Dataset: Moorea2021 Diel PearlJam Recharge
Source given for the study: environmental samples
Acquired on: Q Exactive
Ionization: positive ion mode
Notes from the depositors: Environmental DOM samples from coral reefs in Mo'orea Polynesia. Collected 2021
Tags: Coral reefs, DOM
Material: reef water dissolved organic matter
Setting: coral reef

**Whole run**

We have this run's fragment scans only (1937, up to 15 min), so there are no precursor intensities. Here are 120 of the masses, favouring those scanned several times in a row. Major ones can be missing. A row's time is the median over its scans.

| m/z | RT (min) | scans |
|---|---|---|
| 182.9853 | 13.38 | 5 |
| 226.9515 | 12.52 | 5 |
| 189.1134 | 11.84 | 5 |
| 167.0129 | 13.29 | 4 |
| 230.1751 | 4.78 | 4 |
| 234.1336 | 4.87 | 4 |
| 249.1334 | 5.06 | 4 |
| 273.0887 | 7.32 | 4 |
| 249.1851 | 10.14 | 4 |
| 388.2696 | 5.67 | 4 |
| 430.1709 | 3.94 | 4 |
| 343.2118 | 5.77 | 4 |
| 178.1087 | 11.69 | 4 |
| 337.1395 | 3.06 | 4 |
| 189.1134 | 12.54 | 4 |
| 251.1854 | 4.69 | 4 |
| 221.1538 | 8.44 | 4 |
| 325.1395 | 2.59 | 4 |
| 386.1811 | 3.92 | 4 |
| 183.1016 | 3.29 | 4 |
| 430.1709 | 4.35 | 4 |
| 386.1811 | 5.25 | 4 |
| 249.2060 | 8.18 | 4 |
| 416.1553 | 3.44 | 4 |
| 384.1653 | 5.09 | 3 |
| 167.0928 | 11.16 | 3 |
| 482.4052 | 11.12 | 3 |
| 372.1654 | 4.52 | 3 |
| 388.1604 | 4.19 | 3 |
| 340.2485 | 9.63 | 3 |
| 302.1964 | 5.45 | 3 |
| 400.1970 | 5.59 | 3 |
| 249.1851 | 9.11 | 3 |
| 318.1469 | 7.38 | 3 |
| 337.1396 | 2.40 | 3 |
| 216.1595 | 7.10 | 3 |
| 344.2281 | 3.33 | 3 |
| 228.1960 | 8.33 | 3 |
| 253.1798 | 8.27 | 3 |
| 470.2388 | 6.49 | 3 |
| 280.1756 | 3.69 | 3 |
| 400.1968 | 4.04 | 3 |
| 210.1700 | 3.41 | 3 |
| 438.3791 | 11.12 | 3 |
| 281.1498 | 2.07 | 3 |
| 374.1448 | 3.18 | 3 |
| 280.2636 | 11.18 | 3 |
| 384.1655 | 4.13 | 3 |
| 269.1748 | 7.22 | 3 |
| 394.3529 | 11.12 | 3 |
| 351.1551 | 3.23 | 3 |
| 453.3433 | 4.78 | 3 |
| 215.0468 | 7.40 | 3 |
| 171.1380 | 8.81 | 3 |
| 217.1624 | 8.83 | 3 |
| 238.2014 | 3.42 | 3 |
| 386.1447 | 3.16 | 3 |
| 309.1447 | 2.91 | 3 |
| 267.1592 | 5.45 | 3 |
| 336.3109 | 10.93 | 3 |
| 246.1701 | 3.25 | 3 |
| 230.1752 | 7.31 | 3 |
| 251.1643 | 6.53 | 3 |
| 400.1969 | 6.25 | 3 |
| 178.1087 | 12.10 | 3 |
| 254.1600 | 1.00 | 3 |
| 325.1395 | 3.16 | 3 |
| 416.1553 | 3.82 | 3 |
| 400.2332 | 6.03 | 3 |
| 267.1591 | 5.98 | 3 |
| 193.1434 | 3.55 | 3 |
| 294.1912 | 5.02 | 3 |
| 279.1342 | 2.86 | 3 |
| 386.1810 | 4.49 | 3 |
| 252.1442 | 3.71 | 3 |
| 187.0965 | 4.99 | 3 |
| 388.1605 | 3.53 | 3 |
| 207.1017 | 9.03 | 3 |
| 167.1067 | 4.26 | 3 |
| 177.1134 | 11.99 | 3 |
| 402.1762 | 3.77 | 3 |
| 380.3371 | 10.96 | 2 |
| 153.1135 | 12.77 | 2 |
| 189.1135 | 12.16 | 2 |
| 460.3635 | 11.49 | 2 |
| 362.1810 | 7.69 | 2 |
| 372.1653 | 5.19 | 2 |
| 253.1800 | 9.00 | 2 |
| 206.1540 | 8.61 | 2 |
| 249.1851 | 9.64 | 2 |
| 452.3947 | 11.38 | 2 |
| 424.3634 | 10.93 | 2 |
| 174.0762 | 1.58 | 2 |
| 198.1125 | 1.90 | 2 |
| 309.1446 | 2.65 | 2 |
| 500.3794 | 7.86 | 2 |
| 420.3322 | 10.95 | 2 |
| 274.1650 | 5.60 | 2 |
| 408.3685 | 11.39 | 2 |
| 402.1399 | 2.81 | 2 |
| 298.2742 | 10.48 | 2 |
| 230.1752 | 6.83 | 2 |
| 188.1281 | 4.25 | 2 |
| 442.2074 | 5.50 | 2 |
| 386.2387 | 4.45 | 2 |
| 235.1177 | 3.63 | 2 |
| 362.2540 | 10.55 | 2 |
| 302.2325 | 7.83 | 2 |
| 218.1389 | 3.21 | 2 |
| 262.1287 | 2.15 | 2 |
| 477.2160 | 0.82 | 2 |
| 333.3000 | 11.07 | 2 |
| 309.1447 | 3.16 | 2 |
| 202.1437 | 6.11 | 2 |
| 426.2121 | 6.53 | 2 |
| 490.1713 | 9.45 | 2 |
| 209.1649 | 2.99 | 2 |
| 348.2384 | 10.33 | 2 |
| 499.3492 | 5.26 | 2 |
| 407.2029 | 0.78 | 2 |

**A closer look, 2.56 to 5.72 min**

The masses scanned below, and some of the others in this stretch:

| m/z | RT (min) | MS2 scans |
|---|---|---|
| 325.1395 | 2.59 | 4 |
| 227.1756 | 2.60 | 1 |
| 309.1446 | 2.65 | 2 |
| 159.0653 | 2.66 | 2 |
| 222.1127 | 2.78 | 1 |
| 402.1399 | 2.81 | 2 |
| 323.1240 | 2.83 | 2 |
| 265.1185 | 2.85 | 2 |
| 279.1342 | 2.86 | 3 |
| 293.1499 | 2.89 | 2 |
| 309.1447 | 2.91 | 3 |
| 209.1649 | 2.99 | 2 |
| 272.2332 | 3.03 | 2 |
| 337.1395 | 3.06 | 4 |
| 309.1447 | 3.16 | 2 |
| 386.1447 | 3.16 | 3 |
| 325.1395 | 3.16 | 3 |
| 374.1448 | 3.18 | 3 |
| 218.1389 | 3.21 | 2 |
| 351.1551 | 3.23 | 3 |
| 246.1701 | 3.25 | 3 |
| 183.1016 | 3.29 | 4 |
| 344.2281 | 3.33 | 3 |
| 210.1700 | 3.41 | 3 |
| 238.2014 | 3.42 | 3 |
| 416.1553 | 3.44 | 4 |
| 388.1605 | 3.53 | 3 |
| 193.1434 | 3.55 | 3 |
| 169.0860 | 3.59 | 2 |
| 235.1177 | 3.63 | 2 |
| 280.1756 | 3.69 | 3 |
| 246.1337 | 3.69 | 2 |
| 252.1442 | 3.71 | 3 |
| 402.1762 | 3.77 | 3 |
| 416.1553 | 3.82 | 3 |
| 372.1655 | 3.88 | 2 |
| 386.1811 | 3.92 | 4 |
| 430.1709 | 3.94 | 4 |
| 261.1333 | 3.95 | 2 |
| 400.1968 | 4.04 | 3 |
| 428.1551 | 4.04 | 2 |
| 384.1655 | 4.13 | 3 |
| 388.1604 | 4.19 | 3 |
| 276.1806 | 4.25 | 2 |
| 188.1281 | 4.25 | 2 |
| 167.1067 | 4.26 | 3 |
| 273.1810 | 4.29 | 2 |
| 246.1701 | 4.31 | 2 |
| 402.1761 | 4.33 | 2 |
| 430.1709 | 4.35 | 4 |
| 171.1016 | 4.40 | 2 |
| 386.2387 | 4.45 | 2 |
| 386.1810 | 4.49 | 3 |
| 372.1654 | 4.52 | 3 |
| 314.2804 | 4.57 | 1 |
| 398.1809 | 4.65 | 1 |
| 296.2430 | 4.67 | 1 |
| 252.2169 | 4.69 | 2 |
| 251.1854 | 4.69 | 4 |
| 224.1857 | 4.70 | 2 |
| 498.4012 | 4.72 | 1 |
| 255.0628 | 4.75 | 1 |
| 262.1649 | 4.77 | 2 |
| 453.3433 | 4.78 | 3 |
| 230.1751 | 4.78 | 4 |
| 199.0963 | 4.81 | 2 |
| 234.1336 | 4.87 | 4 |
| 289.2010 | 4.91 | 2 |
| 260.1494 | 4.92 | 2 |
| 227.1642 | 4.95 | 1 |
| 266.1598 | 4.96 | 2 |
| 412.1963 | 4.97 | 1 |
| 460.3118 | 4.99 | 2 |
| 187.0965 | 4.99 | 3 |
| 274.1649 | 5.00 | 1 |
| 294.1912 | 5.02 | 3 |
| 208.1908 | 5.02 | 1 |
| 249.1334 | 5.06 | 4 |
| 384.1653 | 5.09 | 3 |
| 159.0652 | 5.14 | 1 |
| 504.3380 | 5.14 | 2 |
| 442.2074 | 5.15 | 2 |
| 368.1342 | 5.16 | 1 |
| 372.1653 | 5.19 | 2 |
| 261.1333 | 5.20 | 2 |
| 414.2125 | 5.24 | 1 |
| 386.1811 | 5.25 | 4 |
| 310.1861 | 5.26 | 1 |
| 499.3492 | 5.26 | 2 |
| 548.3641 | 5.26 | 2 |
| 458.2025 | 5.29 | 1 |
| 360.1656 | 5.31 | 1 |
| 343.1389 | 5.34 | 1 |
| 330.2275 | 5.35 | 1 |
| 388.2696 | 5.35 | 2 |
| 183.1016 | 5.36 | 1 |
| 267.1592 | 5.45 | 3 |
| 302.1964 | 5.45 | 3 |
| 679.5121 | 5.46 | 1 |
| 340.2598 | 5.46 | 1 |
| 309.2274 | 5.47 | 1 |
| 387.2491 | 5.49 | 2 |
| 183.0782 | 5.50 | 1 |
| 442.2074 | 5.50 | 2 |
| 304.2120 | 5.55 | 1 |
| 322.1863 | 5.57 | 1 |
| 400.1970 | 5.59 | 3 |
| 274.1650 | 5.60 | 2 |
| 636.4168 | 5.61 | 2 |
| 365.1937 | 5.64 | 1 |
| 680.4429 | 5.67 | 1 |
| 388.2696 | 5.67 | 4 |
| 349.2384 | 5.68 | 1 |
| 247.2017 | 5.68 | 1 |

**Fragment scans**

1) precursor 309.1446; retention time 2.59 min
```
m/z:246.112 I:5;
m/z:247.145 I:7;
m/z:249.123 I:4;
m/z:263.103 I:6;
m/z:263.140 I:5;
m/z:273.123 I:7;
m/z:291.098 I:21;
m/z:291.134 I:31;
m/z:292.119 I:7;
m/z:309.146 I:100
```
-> The ion is C15H21N2O5+.
Peak assignments: 246.112 = C14H16NO3+ (CH5NO2 lost); 247.145 = C14H19N2O2+ (CH2O3 lost); 249.123 = C13H17N2O3+ (C2H4O2 lost); 263.103 = C13H15N2O4+ (C2H6O lost); 273.123 = C15H17N2O3+ (2 H2O lost); 291.134 = C15H19N2O4+ (H2O lost); 292.119 = C15H18NO5+ (NH3 lost); 309.146 = precursor

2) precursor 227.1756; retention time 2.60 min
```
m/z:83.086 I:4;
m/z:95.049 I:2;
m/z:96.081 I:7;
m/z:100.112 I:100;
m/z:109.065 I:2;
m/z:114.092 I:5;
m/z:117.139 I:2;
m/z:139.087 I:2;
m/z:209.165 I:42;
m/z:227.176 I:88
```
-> The ion is C12H23N2O2+.
Peak assignments: 96.081 = C6H10N+; 100.112 = C6H14N+; 114.092 = C6H12NO+; 209.165 = C12H21N2O+ (H2O lost); 227.176 = precursor

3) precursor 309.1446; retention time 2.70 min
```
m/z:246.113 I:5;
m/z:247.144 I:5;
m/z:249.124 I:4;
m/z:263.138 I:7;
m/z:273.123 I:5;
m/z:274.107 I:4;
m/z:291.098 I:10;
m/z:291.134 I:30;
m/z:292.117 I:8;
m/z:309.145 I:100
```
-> The ion is C15H21N2O5+.
Peak assignments: 246.113 = C14H16NO3+ (CH5NO2 lost); 247.144 = C14H19N2O2+ (CH2O3 lost); 249.124 = C13H17N2O3+ (C2H4O2 lost); 263.138 = C14H19N2O3+ (CH2O2 lost); 273.123 = C15H17N2O3+ (2 H2O lost); 274.107 = C15H16NO4+ (H2O + NH3 lost); 291.134 = C15H19N2O4+ (H2O lost); 292.117 = C15H18NO5+ (NH3 lost); 309.145 = precursor

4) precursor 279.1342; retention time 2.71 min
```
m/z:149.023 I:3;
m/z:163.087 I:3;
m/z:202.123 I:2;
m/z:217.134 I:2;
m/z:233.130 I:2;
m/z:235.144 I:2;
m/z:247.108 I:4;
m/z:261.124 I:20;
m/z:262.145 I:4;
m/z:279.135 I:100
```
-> The ion is C14H19N2O4+.
Peak assignments: 149.023 = C8H5O3+; 163.087 = C9H11N2O+; 202.123 = C13H16NO+ (CH3NO3 lost); 217.134 = C13H17N2O+ (CH2O3 lost); 233.130 = C13H17N2O2+ (CH2O2 lost); 235.144 = C13H19N2O2+ (CO2 lost); 247.108 = C13H15N2O3+ (CH4O lost); 261.124 = C14H17N2O3+ (H2O lost); 279.135 = precursor

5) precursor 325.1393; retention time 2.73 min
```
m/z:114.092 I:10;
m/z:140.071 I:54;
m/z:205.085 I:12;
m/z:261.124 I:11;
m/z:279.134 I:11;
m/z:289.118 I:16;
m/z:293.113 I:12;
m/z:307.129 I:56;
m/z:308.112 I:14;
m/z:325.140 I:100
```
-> The ion is C15H21N2O6+.
Peak assignments: 114.092 = C6H12NO+; 140.071 = C7H10NO2+; 261.124 = C14H17N2O3+ (CH2O2 + H2O lost); 279.134 = C14H19N2O4+ (CH2O2 lost); 289.118 = C15H17N2O4+ (2 H2O lost); 293.113 = C14H17N2O5+ (CH4O lost); 307.129 = C15H19N2O5+ (H2O lost); 308.112 = C15H18NO6+ (NH3 lost); 325.140 = precursor

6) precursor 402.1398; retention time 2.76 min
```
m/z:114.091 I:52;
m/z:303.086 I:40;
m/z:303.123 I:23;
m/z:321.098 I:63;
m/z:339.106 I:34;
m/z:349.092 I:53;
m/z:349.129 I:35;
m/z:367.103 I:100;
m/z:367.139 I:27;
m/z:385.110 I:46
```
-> The ion is C17H24NO10+.
Peak assignments: 303.086 = C16H15O6+; 321.098 = C16H17O7+; 349.092 = C17H17O8+ (2 H2O + NH3 lost); 367.103 = C17H19O9+ (H2O + NH3 lost)

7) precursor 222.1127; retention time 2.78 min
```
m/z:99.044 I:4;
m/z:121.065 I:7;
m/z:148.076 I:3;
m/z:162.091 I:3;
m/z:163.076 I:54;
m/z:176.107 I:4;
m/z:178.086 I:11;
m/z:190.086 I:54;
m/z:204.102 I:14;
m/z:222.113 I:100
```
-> The ion is C12H16NO3+.
Peak assignments: 99.044 = C5H7O2+; 121.065 = C8H9O+; 148.076 = C9H10NO+ (C3H6O2 lost); 162.091 = C10H12NO+ (C2H4O2 lost); 163.076 = C10H11O2+ (C2H5NO lost); 176.107 = C11H14NO+ (CH2O2 lost); 178.086 = C10H12NO2+ (C2H4O lost); 190.086 = C11H12NO2+ (CH4O lost); 204.102 = C12H14NO2+ (H2O lost); 222.113 = precursor

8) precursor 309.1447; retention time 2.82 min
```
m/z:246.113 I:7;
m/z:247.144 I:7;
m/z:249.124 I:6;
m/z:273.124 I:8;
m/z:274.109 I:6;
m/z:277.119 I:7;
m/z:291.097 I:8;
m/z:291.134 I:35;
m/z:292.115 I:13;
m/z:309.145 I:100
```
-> The ion is C15H21N2O5+.
Peak assignments: 246.113 = C14H16NO3+ (CH5NO2 lost); 247.144 = C14H19N2O2+ (CH2O3 lost); 249.124 = C13H17N2O3+ (C2H4O2 lost); 273.124 = C15H17N2O3+ (2 H2O lost); 277.119 = C14H17N2O4+ (CH4O lost); 291.134 = C15H19N2O4+ (H2O lost); 309.145 = precursor

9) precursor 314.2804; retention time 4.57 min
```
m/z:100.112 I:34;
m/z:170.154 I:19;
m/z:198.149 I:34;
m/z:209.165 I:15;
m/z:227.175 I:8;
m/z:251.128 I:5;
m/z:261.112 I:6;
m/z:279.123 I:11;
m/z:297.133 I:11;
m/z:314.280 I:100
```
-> Ion C17H36N3O2+, likely [M+H]+ of C17H35N3O2; structure open.
Peak assignments: 100.112 = C6H14N+; 170.154 = C10H20NO+; 198.149 = C11H20NO2+; 227.175 = C12H23N2O2+ (C5H13N lost); 314.280 = precursor
Chance of each structure for C17H35N3O2 [M+H]+: CCCCCNC(=O)CCCCC(=O)NCCCCCCN (in silico), p=0.16; none of these, p=0.84

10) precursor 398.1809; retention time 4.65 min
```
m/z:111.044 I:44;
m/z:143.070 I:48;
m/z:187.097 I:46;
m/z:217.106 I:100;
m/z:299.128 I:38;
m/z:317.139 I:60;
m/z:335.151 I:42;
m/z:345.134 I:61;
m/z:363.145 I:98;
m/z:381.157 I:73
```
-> Ion C19H28NO8+, likely [M+NH4]+ of C19H24O8; structure open. This scan alone may not settle the call.
Peak assignments: 111.044 = C6H7O2+; 143.070 = C7H11O3+; 187.097 = C9H15O4+; 217.106 = C10H17O5+; 299.128 = C18H19O4+; 317.139 = C18H21O5+; 345.134 = C19H21O6+ (2 H2O + NH3 lost); 363.145 = C19H23O7+ (H2O + NH3 lost)

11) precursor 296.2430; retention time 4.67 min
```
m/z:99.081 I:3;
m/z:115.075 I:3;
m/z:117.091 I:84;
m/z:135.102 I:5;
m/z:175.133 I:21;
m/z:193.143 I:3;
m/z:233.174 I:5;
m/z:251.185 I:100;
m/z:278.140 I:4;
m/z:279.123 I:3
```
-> Tentatively CCOCC(C)OCC(C)OCC(C)OCC(C)O (C14H30O5, [M+NH4]+). Class: Organooxygen compounds.
Peak assignments: 117.091 = C6H13O2+; 135.102 = C6H15O3+; 233.174 = C12H25O4+; 251.185 = C12H27O5+ (C2H7N lost)
Chance of each structure for C14H30O5 [M+NH4]+: CCOCC(C)OCC(C)OCC(C)OCC(C)O, p=0.62; 2-[2-[2-(2-ethoxypropoxy)propoxy]propoxy]propan-1-ol, CCOC(C)COC(C)COC(C)COC(C)CO, p=0.06; none of these, p=0.32

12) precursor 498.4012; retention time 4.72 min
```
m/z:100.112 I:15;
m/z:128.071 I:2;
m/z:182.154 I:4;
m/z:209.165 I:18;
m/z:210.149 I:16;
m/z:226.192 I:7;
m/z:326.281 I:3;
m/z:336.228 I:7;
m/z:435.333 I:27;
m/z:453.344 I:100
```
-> Precursor loses C2H7N to 453.344. By mass alone: 100.112 C6H14N+. No confident formula. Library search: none.

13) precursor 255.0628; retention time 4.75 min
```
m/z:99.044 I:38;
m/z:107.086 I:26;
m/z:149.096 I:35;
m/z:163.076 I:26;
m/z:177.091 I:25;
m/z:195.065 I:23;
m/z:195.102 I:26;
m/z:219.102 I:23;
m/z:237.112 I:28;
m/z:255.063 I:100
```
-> By mass alone: 99.044 C5H7O2+. No confident formula. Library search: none.

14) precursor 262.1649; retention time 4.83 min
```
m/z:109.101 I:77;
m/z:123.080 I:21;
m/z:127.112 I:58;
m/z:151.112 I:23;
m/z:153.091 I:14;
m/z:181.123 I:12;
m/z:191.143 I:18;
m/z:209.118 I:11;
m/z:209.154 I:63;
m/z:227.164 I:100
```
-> Ion C12H24NO5+, likely [M+NH4]+ of C12H20O5; structure open. This scan alone may not settle the call.
Peak assignments: 109.101 = C8H13+; 123.080 = C8H11O+; 127.112 = C8H15O+; 151.112 = C10H15O+; 153.091 = C9H13O2+; 181.123 = C11H17O2+; 209.118 = C12H17O3+ (2 H2O + NH3 lost)

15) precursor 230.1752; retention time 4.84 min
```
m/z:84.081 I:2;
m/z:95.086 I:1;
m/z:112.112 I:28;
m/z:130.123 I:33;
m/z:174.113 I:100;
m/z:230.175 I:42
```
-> Likely Icaridin, CCC(C)OC(=O)N1CCCCC1CCO (C12H23NO3, [M+H]+). Class: Piperidines.
Peak assignments: 112.112 = C7H14N+; 130.123 = C7H16NO+ from *N1CCCCC1CCO; 174.113 = C8H16NO3+ from *OC(=O)N1CCCCC1CCO; 230.175 = precursor
Chance of each structure for C12H23NO3 [M+H]+: Icaridin, CCC(C)OC(=O)N1CCCCC1CCO, p=0.81; none of these, p=0.19

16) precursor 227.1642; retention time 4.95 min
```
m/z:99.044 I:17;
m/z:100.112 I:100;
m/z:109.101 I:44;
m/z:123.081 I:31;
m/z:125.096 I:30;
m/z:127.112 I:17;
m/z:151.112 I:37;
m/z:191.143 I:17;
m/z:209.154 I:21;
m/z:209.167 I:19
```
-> Ion C13H23O3+, likely [M+H]+ of C13H22O3; structure open.
Peak assignments: 99.044 = C5H7O2+; 109.101 = C8H13+; 123.081 = C8H11O+; 125.096 = C8H13O+; 127.112 = C8H15O+; 151.112 = C10H15O+ (C3H8O2 lost); 191.143 = C13H19O+ (2 H2O lost); 209.154 = C13H21O2+ (H2O lost)
Chance of each structure for C13H22O3 [M+H]+: 6,6-dimethyl-2,5,10-undecanetrione, CC(=O)CCCC(C)(C)C(=O)CCC(C)=O, p=0.19; none of these, p=0.81

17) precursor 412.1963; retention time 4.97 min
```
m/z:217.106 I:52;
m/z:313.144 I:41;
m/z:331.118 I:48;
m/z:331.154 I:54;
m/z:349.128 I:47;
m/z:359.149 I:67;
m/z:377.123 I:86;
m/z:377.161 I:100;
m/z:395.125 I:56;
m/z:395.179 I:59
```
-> The ion is C20H30NO8+. This scan alone may not settle the call.
Peak assignments: 217.106 = C10H17O5+; 313.144 = C19H21O4+; 331.118 = C18H19O6+; 331.154 = C19H23O5+; 349.128 = C18H21O7+; 359.149 = C20H23O6+ (2 H2O + NH3 lost); 377.161 = C20H25O7+ (H2O + NH3 lost)

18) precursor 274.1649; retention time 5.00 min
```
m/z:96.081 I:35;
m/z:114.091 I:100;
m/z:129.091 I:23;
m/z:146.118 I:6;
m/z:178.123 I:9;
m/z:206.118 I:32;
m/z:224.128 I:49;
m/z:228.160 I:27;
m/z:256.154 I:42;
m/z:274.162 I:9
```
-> Tentatively 6-[(6-methoxy-6-oxohexyl)amino]-6-oxohexanoic acid, COC(=O)CCCCCNC(=O)CCCCC(=O)O (C13H23NO5, [M+H]+). Class: Fatty Acyls.
Peak assignments: 96.081 = C6H10N+; 114.091 = C6H12NO+; 129.091 = C7H13O2+; 146.118 = C7H16NO2+; 178.123 = C11H16NO+; 206.118 = C12H16NO2+; 224.128 = C12H18NO3+; 228.160 = C12H22NO3+ (CH2O2 lost); 256.154 = C13H22NO4+ (H2O lost); 274.162 = precursor
Chance of each structure for C13H23NO5 [M+H]+: 6-[(6-methoxy-6-oxohexyl)amino]-6-oxohexanoic acid, COC(=O)CCCCCNC(=O)CCCCC(=O)O, p=0.67; none of these, p=0.33

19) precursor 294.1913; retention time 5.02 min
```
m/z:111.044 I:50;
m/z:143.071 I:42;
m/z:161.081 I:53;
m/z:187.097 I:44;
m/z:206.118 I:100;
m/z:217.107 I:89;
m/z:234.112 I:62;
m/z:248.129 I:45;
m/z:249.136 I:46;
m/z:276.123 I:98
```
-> Best ion formula, uncertain: C13H28NO6+. This scan alone may not settle the call.

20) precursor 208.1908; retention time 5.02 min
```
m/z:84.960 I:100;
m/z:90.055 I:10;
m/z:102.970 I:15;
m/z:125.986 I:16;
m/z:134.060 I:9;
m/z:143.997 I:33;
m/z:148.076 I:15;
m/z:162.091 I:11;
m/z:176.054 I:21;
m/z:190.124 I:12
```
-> Best ion formula, uncertain: C10H26NO3+. The call may need more than this one scan. Some main peaks are unassigned, so the spectrum may be mixed.

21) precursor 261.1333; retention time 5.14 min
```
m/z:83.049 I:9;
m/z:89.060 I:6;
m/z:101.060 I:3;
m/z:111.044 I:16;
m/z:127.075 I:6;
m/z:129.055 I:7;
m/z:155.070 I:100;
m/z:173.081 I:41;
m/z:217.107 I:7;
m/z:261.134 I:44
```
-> Probably not a sample metabolite as such: magnesium adduct ion, MgC12H19N3O2+.

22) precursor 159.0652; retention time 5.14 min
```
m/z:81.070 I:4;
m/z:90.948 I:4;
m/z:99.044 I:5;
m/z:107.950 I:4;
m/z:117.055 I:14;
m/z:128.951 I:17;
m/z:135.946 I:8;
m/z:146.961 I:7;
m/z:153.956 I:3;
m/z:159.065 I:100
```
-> Best ion formula, uncertain: C7H11O4+. This scan alone may not settle the call.

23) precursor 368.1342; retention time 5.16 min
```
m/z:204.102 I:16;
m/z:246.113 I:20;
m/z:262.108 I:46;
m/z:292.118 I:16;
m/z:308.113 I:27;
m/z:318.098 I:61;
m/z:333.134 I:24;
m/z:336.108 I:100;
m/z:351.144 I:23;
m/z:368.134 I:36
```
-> Ion C17H22NO8+, likely [M+H]+ of C17H21NO8; structure open.
Peak assignments: 204.102 = C12H14NO2+; 246.113 = C14H16NO3+; 262.108 = C14H16NO4+; 292.118 = C15H18NO5+ (C2H4O3 lost); 308.113 = C15H18NO6+ (C2H4O2 lost); 318.098 = C16H16NO6+; 336.108 = C16H18NO7+ (CH4O lost); 368.134 = precursor

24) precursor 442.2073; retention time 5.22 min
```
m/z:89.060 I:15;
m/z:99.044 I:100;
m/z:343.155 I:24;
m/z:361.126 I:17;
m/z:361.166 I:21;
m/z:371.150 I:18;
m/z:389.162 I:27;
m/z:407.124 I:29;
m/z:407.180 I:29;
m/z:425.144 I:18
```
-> Ion C21H32NO9+, likely [M+NH4]+ of C21H28O9; structure open. This scan alone may not settle the call.
Peak assignments: 89.060 = C4H9O2+; 99.044 = C5H7O2+; 343.155 = C20H23O5+; 361.166 = C20H25O6+; 371.150 = C21H23O6+

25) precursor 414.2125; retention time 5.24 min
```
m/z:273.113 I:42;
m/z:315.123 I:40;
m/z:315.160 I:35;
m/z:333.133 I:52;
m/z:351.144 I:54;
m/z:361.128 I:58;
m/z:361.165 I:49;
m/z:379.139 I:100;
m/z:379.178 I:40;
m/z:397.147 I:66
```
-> Ion C20H32NO8+, likely [M+NH4]+ of C20H28O8; structure open.
Peak assignments: 315.123 = C18H19O5+; 315.160 = C19H23O4+; 333.133 = C18H21O6+; 351.144 = C18H23O7+; 361.165 = C20H25O6+ (2 H2O + NH3 lost)

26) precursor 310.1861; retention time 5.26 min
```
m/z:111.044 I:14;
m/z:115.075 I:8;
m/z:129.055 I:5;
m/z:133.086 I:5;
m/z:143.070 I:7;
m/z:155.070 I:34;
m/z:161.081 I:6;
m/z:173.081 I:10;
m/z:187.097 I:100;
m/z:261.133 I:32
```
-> Ion C13H28NO7+, likely [M+NH4]+ of C13H24O7; structure open. Some main peaks are unassigned, so the spectrum may be mixed.

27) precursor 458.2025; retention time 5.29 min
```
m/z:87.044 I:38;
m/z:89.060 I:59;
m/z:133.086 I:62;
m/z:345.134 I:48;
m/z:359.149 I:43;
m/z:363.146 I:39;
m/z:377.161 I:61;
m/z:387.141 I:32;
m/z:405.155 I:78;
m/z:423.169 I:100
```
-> Ion C21H32NO10+, likely [M+NH4]+ of C21H28O10; structure open.
Peak assignments: 87.044 = C4H7O2+; 89.060 = C4H9O2+; 133.086 = C6H13O3+; 345.134 = C19H21O6+; 359.149 = C20H23O6+; 405.155 = C21H25O8+ (2 H2O + NH3 lost)

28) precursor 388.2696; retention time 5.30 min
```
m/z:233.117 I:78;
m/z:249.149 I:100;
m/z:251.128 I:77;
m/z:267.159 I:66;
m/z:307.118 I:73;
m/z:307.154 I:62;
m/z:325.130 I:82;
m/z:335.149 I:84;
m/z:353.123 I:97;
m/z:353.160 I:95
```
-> Best ion formula, uncertain: C20H38NO6+. This scan alone may not settle the call. Some main peaks are unassigned, so the spectrum may be mixed.

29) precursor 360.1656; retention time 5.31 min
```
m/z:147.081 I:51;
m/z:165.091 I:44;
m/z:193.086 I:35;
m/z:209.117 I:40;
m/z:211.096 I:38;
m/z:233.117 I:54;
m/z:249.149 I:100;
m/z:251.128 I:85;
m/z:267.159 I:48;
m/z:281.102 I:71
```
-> [M+NH4]+ of C16H22O8; a weak lead is bis[2-(2-hydroxyethoxy)ethyl] benzene-1,4-dicarboxylate, O=C(OCCOCCO)c1ccc(C(=O)OCCOCCO)cc1 or something close to it. Class: Benzene and substituted derivatives.
Peak assignments: 147.081 = C10H11O+; 165.091 = C10H13O2+; 193.086 = C11H13O3+; 209.117 = C12H17O3+; 211.096 = C11H15O4+; 233.117 = C14H17O3+; 249.149 = C15H21O3+; 251.128 = C14H19O4+; 267.159 = C15H23O4+ (CH3NO4 lost); 281.102 = C14H17O6+
Chance of each structure for C16H22O8 [M+NH4]+: bis[2-(2-hydroxyethoxy)ethyl] benzene-1,4-dicarboxylate, O=C(OCCOCCO)c1ccc(C(=O)OCCOCCO)cc1, p=0.27; bis[2-(2-hydroxyethoxy)ethyl] benzene-1,3-dicarboxylate, O=C(OCCOCCO)c1cccc(C(=O)OCCOCCO)c1, p=0.06; none of these, p=0.67

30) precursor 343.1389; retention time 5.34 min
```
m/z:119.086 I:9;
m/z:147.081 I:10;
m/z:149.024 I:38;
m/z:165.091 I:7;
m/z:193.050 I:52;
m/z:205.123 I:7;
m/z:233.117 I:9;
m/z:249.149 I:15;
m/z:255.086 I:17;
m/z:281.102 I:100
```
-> Elutes with scan 29, and the two masses fit one molecule, C16H22O8, as [M+NH4]+ there and [M+H]+ here. [M+H]+ of C16H22O8; a weak lead is bis[2-(2-hydroxyethoxy)ethyl] benzene-1,4-dicarboxylate, O=C(OCCOCCO)c1ccc(C(=O)OCCOCCO)cc1 or something close to it. Class: Benzene and substituted derivatives.
Peak assignments: 119.086 = C9H11+; 147.081 = C10H11O+; 149.024 = C8H5O3+; 165.091 = C10H13O2+; 193.050 = C10H9O4+; 205.123 = C13H17O2+; 233.117 = C14H17O3+; 255.086 = C12H15O6+ (C4H8O2 lost); 281.102 = C14H17O6+ (C2H6O2 lost)
Chance of each structure for C16H22O8 [M+H]+: bis[2-(2-hydroxyethoxy)ethyl] benzene-1,4-dicarboxylate, O=C(OCCOCCO)c1ccc(C(=O)OCCOCCO)cc1, p=0.27; bis[2-(2-hydroxyethoxy)ethyl] benzene-1,3-dicarboxylate, O=C(OCCOCCO)c1cccc(C(=O)OCCOCCO)c1, p=0.06; none of these, p=0.67

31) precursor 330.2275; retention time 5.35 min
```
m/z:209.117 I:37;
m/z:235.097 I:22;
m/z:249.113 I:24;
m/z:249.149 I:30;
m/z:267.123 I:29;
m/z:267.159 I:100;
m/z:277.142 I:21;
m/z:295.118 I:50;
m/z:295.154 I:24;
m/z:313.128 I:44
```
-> The ion is C17H32NO5+. This scan alone may not settle the call. Some main peaks are unassigned, so the spectrum may be mixed.

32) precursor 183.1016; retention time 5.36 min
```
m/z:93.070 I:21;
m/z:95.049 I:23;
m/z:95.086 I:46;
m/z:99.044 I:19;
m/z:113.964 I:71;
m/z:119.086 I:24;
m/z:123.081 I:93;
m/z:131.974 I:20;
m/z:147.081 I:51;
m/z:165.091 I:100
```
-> Ion C10H15O3+, likely [M+H]+ of C10H14O3; structure open.
Peak assignments: 93.070 = C7H9+ (C3H6O3 lost); 95.049 = C6H7O+ (C4H8O2 lost); 95.086 = C7H11+ (C3H4O3 lost); 99.044 = C5H7O2+ (C5H8O lost); 119.086 = C9H11+ (CH2O2 + H2O lost); 123.081 = C8H11O+ (C2H4O2 lost); 147.081 = C10H11O+ (2 H2O lost); 165.091 = C10H13O2+ (H2O lost)

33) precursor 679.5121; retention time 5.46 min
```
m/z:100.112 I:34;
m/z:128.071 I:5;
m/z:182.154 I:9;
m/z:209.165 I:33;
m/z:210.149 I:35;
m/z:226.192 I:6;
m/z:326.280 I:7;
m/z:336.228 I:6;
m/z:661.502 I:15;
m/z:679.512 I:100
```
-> [M+H]+ of C36H66N6O6; a weak lead is O=C1CCCCC(=O)NCCCCCCNC(=O)CCCCC(=O)NCCCCCCNC(=O)CCCCC(=O)NCCCCCCN1 or something close to it. Class: Lactams.
Peak assignments: 100.112 = C6H14N+; 128.071 = C6H10NO2+; 182.154 = C11H20NO+; 209.165 = C12H21N2O+; 210.149 = C12H20NO2+; 226.192 = C12H24N3O+; 326.280 = C18H36N3O2+; 336.228 = C18H30N3O3+; 661.502 = C36H65N6O5+ (H2O lost); 679.512 = precursor
Chance of each structure for C36H66N6O6 [M+H]+: O=C1CCCCC(=O)NCCCCCCNC(=O)CCCCC(=O)NCCCCCCNC(=O)CCCCC(=O)NCCCCCCN1, p=0.35; none of these, p=0.65

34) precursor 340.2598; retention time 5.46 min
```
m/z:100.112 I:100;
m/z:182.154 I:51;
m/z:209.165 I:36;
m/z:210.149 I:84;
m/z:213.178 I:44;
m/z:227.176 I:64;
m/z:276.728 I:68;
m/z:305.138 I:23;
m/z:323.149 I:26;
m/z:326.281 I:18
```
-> Best ion formula, uncertain: C18H34N3O3+.
Peak assignments: 100.112 = C6H14N+; 182.154 = C11H20NO+; 209.165 = C12H21N2O+; 210.149 = C12H20NO2+; 227.176 = C12H23N2O2+

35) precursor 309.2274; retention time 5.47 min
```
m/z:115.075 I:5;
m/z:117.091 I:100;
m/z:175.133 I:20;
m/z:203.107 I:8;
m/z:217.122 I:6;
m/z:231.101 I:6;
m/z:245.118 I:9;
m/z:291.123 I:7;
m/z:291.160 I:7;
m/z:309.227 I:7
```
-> Ion C15H33O6+, likely [M+H]+ of C15H32O6; structure open.
Peak assignments: 115.075 = C6H11O2+; 117.091 = C6H13O2+; 175.133 = C9H19O3+; 309.227 = precursor
Chance of each structure for C15H32O6 [M+H]+: PPG (5), CC(O)COC(C)COC(C)COC(C)COC(C)CO, p=0.21; CC(O)COC(C)COCC(C)OCC(C)OCC(C)O, p=0.07; CC(O)COCC(C)OC(C)COCC(C)OC(C)CO, p=0.03; none of these, p=0.69

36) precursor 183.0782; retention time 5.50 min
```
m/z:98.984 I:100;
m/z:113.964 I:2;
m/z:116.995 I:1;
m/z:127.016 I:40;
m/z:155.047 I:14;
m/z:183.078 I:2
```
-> Likely Triethyl phosphate, CCOP(=O)(OCC)OCC or a close isomer (C6H15O4P, [M+H]+). Class: Organic phosphoric acids and derivatives.
Peak assignments: 98.984 = H4O4P+ (C6H12 lost); 127.016 = C2H8O4P+ (C4H8 lost); 155.047 = C4H12O4P+ (C2H4 lost); 183.078 = precursor
Chance of each structure for C6H15O4P [M+H]+: Triethyl phosphate, CCOP(=O)(OCC)OCC, p=0.49; none of these, p=0.51

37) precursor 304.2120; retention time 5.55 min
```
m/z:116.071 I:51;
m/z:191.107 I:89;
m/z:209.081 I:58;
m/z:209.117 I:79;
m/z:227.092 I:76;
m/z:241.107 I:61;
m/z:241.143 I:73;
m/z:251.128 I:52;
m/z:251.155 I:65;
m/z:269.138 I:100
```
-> Best ion formula, uncertain: C15H30NO5+. This ion alone may not settle the call.

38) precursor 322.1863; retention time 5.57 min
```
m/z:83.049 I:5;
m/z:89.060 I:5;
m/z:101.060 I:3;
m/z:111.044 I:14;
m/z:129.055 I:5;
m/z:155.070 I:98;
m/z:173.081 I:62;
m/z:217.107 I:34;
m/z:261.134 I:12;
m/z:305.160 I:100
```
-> Tentatively 1,4,7,10,13-pentaoxacyclononadecane-14,19-dione, O=C1CCCCC(=O)OCCOCCOCCOCCO1 (C14H24O7, [M+NH4]+).
Peak assignments: 83.049 = C5H7O+; 89.060 = C4H9O2+; 111.044 = C6H7O2+; 129.055 = C6H9O3+; 155.070 = C8H11O3+; 173.081 = C8H13O4+; 217.107 = C10H17O5+; 261.134 = C12H21O6+ (C2H7NO lost); 305.160 = C14H25O7+ (NH3 lost)
Chance of each structure for C14H24O7 [M+NH4]+: 1,4,7,10,13-pentaoxacyclononadecane-14,19-dione, O=C1CCCCC(=O)OCCOCCOCCOCCO1, p=0.53; none of these, p=0.47

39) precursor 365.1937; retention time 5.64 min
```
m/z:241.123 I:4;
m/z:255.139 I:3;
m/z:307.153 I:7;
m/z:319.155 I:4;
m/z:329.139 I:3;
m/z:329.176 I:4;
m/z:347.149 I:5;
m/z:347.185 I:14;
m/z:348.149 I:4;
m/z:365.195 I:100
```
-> Best ion formula, uncertain: C18H30NaO6+.
Peak assignments: 241.123 = C16H17O2+; 307.153 = C15H24NaO5+ (C3H6O lost); 365.195 = precursor

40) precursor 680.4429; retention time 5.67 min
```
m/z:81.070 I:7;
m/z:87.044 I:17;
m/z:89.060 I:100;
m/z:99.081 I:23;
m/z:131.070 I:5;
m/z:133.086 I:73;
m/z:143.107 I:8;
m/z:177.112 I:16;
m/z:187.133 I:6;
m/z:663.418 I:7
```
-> [M+NH4]+ of C30H62O15; a weak lead is OCCOCCOCCOCCOCCOCCOCCCCOCCOCCOCCOCCOCCOCCOCCO or something close to it. Class: Organooxygen compounds.
Peak assignments: 81.070 = C6H9+; 87.044 = C4H7O2+; 89.060 = C4H9O2+; 99.081 = C6H11O+; 131.070 = C6H11O3+; 133.086 = C6H13O3+; 143.107 = C8H15O2+; 177.112 = C8H17O4+; 187.133 = C10H19O3+; 663.418 = C30H63O15+ (NH3 lost)

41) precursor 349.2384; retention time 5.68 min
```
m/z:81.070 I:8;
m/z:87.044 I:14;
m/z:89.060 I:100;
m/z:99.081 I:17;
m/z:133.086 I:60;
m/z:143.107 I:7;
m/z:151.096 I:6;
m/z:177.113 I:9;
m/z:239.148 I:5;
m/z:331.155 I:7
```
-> Best ion formula, uncertain: C21H33O4+.
Peak assignments: 81.070 = C6H9+; 87.044 = C4H7O2+; 99.081 = C6H11O+; 143.107 = C8H15O2+; 151.096 = C6H15O4+

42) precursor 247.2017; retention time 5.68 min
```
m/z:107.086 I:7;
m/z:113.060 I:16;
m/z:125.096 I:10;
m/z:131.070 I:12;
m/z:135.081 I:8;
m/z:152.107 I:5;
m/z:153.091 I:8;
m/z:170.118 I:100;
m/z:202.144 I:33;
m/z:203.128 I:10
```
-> Best ion formula, uncertain: C12H27N2O3+.
Peak assignments: 107.086 = C8H11+; 113.060 = C6H9O2+; 125.096 = C8H13O+; 131.070 = C6H11O3+; 135.081 = C9H11O+; 152.107 = C9H14NO+; 170.118 = C9H16NO2+; 202.144 = C10H20NO3+ (C2H7N lost)

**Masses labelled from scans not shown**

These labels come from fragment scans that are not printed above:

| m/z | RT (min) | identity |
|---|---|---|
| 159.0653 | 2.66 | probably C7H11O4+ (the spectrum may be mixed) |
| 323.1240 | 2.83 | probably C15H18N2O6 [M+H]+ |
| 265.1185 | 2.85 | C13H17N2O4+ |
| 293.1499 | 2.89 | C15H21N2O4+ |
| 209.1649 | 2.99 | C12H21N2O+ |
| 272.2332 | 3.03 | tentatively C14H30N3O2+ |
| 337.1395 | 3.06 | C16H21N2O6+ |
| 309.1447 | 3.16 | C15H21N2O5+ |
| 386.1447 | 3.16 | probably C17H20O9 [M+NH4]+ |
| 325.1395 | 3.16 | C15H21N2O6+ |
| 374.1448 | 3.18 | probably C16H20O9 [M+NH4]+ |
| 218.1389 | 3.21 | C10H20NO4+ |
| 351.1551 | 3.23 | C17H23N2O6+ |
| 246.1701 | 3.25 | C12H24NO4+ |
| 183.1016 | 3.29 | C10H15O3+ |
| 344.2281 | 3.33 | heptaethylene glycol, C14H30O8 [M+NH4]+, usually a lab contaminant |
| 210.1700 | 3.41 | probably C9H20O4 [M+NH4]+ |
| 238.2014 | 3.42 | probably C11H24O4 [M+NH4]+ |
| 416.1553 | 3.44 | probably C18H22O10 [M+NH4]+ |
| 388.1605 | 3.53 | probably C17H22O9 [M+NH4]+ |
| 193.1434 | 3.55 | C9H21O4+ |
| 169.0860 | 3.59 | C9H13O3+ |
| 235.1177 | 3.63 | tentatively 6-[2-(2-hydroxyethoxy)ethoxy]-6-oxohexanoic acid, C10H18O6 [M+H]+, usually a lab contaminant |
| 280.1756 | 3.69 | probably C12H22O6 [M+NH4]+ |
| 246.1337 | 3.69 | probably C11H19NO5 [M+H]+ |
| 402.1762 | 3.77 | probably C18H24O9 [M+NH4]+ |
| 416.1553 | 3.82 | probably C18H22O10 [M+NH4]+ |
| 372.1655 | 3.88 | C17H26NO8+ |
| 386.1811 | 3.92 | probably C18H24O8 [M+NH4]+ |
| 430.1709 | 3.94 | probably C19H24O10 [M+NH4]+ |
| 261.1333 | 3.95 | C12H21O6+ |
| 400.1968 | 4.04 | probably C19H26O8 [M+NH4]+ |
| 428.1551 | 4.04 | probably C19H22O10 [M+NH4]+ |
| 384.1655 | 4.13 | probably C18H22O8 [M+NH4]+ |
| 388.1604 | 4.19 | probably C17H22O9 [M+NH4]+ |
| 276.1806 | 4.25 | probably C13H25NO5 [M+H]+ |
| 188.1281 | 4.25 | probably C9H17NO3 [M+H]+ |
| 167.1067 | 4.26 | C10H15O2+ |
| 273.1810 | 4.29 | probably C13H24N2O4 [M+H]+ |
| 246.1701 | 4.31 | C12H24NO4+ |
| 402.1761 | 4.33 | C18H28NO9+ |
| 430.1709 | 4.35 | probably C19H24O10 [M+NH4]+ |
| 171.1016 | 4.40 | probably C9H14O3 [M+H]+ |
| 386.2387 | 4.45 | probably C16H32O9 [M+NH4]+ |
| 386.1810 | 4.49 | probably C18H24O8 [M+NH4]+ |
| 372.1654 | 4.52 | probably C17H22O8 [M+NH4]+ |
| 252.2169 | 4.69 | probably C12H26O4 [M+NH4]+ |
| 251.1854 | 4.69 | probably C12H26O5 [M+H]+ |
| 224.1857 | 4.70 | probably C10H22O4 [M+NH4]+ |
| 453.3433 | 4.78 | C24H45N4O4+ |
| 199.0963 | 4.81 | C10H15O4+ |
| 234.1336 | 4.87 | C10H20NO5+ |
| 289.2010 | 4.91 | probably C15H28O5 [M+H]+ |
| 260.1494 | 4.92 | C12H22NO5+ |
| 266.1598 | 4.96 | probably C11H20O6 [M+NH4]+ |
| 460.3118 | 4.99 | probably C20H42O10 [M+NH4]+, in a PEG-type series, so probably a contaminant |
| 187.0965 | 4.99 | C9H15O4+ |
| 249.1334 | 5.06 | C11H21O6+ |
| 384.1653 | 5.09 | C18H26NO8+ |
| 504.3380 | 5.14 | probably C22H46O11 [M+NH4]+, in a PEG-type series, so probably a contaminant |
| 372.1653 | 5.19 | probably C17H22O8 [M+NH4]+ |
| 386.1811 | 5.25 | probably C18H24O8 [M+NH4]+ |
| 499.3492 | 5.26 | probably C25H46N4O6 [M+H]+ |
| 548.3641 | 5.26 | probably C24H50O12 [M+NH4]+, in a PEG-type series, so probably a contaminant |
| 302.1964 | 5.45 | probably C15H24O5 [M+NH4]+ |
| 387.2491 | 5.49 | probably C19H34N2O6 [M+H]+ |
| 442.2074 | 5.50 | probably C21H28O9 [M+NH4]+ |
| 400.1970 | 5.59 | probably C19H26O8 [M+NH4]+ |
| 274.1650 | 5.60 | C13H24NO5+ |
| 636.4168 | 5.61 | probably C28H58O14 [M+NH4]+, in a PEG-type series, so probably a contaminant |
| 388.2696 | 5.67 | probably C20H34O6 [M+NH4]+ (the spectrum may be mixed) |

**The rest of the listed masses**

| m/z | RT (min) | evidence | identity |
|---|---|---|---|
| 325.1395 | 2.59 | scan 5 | C15H21N2O6+ |
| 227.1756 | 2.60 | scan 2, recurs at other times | C12H23N2O2+ (perhaps background, or a peak's tail) |
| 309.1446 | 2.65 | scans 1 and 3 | C15H21N2O5+ |
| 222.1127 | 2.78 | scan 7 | C12H16NO3+ |
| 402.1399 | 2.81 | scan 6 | C17H24NO10+ |
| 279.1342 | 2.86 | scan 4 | C14H19N2O4+ |
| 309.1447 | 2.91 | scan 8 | C15H21N2O5+ |
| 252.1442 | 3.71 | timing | probably [M+NH4]+ of the molecule that gives 235.1177 (C10H18O6), usually a lab contaminant |
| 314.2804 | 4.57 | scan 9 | probably C17H35N3O2 [M+H]+ |
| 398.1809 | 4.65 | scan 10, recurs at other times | probably C19H24O8 [M+NH4]+ (perhaps background, or a peak's tail) |
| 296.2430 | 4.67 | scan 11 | tentatively CCOCC(C)OCC(C)OCC(C)OCC(C)O, C14H30O5 [M+NH4]+, usually a lab contaminant |
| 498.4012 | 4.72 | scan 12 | unknown |
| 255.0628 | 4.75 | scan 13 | unknown |
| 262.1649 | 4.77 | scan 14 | probably C12H20O5 [M+NH4]+ |
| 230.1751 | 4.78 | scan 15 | likely Icaridin, C12H23NO3 [M+H]+ |
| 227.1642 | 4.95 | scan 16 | probably C13H22O3 [M+H]+ |
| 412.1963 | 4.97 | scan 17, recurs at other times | probably C20H30NO8+ (perhaps background, or a peak's tail) |
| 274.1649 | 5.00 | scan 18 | tentatively 6-[(6-methoxy-6-oxohexyl)amino]-6-oxohexanoic acid, C13H23NO5 [M+H]+, usually a lab contaminant |
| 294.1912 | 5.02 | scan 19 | tentatively C13H28NO6+ |
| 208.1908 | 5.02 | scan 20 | tentatively C10H26NO3+ (the spectrum may be mixed) |
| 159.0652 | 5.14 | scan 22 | tentatively C7H11O4+ |
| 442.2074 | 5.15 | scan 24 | probably C21H28O9 [M+NH4]+ |
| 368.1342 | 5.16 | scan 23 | probably C17H21NO8 [M+H]+ |
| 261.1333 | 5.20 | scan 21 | probably a magnesium adduct ion |
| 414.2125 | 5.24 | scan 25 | probably C20H28O8 [M+NH4]+ |
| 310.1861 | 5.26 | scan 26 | probably C13H24O7 [M+NH4]+ (the spectrum may be mixed) |
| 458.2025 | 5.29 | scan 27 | probably C21H28O10 [M+NH4]+ |
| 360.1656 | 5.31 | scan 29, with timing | probably [M+NH4]+ of the molecule that gives 343.1389 (C16H22O8), usually a lab contaminant |
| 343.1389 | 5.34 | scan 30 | tentatively bis[2-(2-hydroxyethoxy)ethyl] benzene-1,4-dicarboxylate or an isomer, C16H22O8 [M+H]+, usually a lab contaminant |
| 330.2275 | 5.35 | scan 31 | probably C17H32NO5+ (the spectrum may be mixed) |
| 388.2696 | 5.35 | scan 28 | tentatively C20H38NO6+ (the spectrum may be mixed) |
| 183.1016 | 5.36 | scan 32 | probably C10H14O3 [M+H]+ |
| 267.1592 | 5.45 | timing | probably [M+H-H2O]+ of the molecule that gives 302.1964 (C15H24O5) |
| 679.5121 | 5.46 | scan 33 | tentatively O=C1CCCCC(=O)NCCCCCCNC(=O)CCCCC(=O)NCCCCCCNC(=O)CCCCC(=O)NCCCCCCN1 or an isomer, C36H66N6O6 [M+H]+, usually a lab contaminant |
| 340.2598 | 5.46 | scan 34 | tentatively C18H34N3O3+ |
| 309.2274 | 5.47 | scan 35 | probably C15H32O6 [M+H]+ |
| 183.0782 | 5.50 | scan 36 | likely Triethyl phosphate or an isomer, C6H15O4P [M+H]+, usually a lab contaminant |
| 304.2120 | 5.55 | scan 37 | tentatively C15H30NO5+ |
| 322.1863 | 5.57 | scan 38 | tentatively 1,4,7,10,13-pentaoxacyclononadecane-14,19-dione, C14H24O7 [M+NH4]+, usually a lab contaminant |
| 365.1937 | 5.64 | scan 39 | tentatively C18H30NaO6+ |
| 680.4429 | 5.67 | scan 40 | tentatively OCCOCCOCCOCCOCCOCCOCCCCOCCOCCOCCOCCOCCOCCOCCO or an isomer, C30H62O15 [M+NH4]+, usually a lab contaminant |
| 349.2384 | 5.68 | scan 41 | tentatively C21H33O4+ |
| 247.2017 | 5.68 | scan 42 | tentatively C12H27N2O3+ |

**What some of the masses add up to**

- At 3.63 min, 2 masses probably come from one molecule, tentatively 6-[2-(2-hydroxyethoxy)ethoxy]-6-oxohexanoic acid (C10H18O6), usually a lab contaminant: 235.1177 [M+H]+ and 252.1442 [M+NH4]+.
- At 5.34 min, 2 masses probably come from one molecule, tentatively bis[2-(2-hydroxyethoxy)ethyl] benzene-1,4-dicarboxylate or an isomer (C16H22O8), usually a lab contaminant: 343.1389 [M+H]+ and 360.1656 [M+NH4]+.
- At 5.45 min, 2 masses probably come from one molecule, C15H24O5: 302.1964 [M+NH4]+ and 267.1592 [M+H-H2O]+.